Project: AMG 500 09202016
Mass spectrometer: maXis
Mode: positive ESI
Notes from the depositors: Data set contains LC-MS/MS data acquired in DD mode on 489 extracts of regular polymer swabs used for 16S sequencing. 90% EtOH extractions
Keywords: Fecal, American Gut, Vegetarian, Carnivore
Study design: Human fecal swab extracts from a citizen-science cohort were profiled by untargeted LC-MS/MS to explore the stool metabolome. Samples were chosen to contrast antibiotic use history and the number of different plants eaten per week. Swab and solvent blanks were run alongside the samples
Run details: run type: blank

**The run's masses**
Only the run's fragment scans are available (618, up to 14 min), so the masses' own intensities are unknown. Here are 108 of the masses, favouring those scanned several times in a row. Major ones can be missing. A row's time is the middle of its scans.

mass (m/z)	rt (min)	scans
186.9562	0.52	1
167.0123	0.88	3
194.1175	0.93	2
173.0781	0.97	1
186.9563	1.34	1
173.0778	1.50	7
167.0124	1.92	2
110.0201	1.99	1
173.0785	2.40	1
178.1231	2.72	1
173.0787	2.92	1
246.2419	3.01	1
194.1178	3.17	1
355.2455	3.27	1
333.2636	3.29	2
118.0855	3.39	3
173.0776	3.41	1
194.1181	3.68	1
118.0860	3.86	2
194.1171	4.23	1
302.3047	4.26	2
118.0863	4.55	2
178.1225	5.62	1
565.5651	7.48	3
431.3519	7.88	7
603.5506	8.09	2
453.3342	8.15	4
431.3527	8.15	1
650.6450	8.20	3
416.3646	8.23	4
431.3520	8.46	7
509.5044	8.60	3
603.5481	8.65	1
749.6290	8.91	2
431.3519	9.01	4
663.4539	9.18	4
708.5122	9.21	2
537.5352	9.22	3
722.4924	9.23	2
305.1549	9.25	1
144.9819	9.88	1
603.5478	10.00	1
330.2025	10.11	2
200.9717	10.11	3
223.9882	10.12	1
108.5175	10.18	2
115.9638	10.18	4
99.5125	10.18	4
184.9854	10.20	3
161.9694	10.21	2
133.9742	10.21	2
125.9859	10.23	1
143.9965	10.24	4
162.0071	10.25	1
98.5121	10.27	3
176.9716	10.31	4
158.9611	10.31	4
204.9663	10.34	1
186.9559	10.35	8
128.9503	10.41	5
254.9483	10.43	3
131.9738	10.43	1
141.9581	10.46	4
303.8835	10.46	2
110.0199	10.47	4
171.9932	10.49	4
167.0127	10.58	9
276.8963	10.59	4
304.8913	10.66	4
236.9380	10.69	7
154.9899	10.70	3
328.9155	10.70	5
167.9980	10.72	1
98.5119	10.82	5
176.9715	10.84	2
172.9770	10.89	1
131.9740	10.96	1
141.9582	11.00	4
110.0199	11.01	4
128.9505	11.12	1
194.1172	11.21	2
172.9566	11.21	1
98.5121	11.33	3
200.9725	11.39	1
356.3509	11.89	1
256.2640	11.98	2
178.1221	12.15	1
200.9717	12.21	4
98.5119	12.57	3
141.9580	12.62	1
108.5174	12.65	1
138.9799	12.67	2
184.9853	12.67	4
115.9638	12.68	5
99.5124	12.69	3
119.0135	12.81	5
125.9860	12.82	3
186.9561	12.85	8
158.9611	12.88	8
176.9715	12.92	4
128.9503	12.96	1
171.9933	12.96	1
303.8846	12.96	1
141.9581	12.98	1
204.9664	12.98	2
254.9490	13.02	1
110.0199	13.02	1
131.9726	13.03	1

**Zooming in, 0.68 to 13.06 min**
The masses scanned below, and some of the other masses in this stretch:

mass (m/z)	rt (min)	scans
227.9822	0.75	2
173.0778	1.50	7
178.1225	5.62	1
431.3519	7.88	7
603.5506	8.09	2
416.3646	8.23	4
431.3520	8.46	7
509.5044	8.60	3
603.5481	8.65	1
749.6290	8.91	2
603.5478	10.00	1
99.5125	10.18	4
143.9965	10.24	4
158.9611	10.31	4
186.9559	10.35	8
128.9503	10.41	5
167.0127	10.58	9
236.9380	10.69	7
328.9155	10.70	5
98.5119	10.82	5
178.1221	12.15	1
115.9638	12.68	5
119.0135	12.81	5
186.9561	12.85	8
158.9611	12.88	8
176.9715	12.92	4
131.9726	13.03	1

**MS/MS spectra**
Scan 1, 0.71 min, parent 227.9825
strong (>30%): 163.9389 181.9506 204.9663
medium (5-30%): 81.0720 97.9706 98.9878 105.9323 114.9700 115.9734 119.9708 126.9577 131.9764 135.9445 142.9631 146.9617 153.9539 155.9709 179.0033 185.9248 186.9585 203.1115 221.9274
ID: Likely inorganic or metal-containing ion.

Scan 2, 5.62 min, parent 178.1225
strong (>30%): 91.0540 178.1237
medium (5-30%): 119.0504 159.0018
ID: Ion formula C11H16NO+; adduct and structure open. This scan alone may not settle the call.

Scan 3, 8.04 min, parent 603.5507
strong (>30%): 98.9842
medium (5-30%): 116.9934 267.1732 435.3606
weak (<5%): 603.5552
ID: Assigned product ions: 435.3606 C24H52O4P+, 98.9842 H4O4P+. C36H76O4P+; most likely C36H75O4P as [M+H]+. No structure assigned.
Candidates for C36H75O4P [M+H]+, with the chance of each:
tridodecyl phosphate, CCCCCCCCCCCCOP(=O)(OCCCCCCCCCCCC)OCCCCCCCCCCCC, p=0.45
tris(2-butyloctyl) phosphate, CCCCCCC(CCCC)COP(=O)(OCC(CCCC)CCCCCC)OCC(CCCC)CCCCCC, p=0.06
tris(10-methylundecyl) phosphate, CC(C)CCCCCCCCCOP(=O)(OCCCCCCCCCC(C)C)OCCCCCCCCCC(C)C, p=0.06
tris(2,6,8-trimethylnonyl) phosphate, CC(C)CC(C)CCCC(C)COP(=O)(OCC(C)CCCC(C)CC(C)C)OCC(C)CCCC(C)CC(C)C, p=0.05
not listed, p=0.38

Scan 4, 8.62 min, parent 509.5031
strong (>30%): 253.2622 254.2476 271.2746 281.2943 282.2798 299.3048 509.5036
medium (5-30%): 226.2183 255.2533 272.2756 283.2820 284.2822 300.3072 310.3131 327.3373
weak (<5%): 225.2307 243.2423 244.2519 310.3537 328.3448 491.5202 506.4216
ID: C32H65N2O2+; most likely C32H64N2O2 as [M+H]+. No structure assigned.
Candidates for C32H64N2O2 [M+H]+, with the chance of each:
N-[2-(tetradecanoylamino)ethyl]hexadecanamide, CCCCCCCCCCCCCCCC(=O)NCCNC(=O)CCCCCCCCCCCCC, p=0.50
not listed, p=0.50

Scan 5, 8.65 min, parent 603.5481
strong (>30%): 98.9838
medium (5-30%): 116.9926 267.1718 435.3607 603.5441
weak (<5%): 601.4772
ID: Peaks explained: 435.3607 C24H52O4P+, 267.1718 C12H28O4P+, 98.9838 H4O4P+. C36H76O4P+; most likely C36H75O4P as [M+H]+. No structure assigned.
Candidates for C36H75O4P [M+H]+, with the chance of each:
tridodecyl phosphate, CCCCCCCCCCCCOP(=O)(OCCCCCCCCCCCC)OCCCCCCCCCCCC, p=0.45
tris(2-butyloctyl) phosphate, CCCCCCC(CCCC)COP(=O)(OCC(CCCC)CCCCCC)OCC(CCCC)CCCCCC, p=0.06
tris(10-methylundecyl) phosphate, CC(C)CCCCCCCCCOP(=O)(OCCCCCCCCCC(C)C)OCCCCCCCCCC(C)C, p=0.06
tris(2,6,8-trimethylnonyl) phosphate, CC(C)CC(C)CCCC(C)COP(=O)(OCC(C)CCCC(C)CC(C)C)OCC(C)CCCC(C)CC(C)C, p=0.05
not listed, p=0.38

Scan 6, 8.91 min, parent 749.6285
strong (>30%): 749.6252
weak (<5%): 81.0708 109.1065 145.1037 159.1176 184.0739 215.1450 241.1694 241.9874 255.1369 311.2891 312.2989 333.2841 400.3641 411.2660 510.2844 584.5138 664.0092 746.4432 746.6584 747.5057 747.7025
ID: No confident match or formula.

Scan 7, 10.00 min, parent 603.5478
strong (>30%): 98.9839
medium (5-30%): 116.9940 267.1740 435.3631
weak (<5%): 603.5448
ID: Candidate ion formulas, none certain: C36H76O4P+ 0.31.

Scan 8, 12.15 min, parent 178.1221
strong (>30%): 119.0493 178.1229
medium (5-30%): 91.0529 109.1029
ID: Ion formula C11H16NO+; adduct and structure open.

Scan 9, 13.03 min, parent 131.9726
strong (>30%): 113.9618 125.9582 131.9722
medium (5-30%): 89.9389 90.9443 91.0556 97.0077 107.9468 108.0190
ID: Likely inorganic or metal-containing ion.

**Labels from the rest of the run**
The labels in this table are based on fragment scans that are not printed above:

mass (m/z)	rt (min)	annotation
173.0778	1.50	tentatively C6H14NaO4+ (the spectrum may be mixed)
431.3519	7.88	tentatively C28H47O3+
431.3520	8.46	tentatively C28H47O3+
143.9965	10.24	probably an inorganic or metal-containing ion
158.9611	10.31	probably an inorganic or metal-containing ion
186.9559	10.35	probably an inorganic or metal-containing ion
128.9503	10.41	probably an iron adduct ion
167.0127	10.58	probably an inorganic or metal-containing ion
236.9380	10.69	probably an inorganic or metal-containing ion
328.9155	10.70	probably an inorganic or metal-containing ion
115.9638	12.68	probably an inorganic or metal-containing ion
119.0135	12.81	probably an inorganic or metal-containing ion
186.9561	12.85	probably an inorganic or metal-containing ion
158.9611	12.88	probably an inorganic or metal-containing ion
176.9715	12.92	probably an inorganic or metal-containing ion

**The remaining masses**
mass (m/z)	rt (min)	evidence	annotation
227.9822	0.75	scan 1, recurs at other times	probably an inorganic or metal-containing ion (perhaps background, or a peak's tail)
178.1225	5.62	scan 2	probably C11H16NO+
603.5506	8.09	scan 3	probably C36H75O4P [M+H]+
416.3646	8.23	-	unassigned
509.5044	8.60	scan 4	probably C32H64N2O2 [M+H]+
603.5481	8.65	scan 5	probably C36H75O4P [M+H]+
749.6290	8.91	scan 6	unassigned
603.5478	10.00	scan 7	unassigned
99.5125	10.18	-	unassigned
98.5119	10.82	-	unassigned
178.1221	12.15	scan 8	C11H16NO+
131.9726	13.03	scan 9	probably an inorganic or metal-containing ion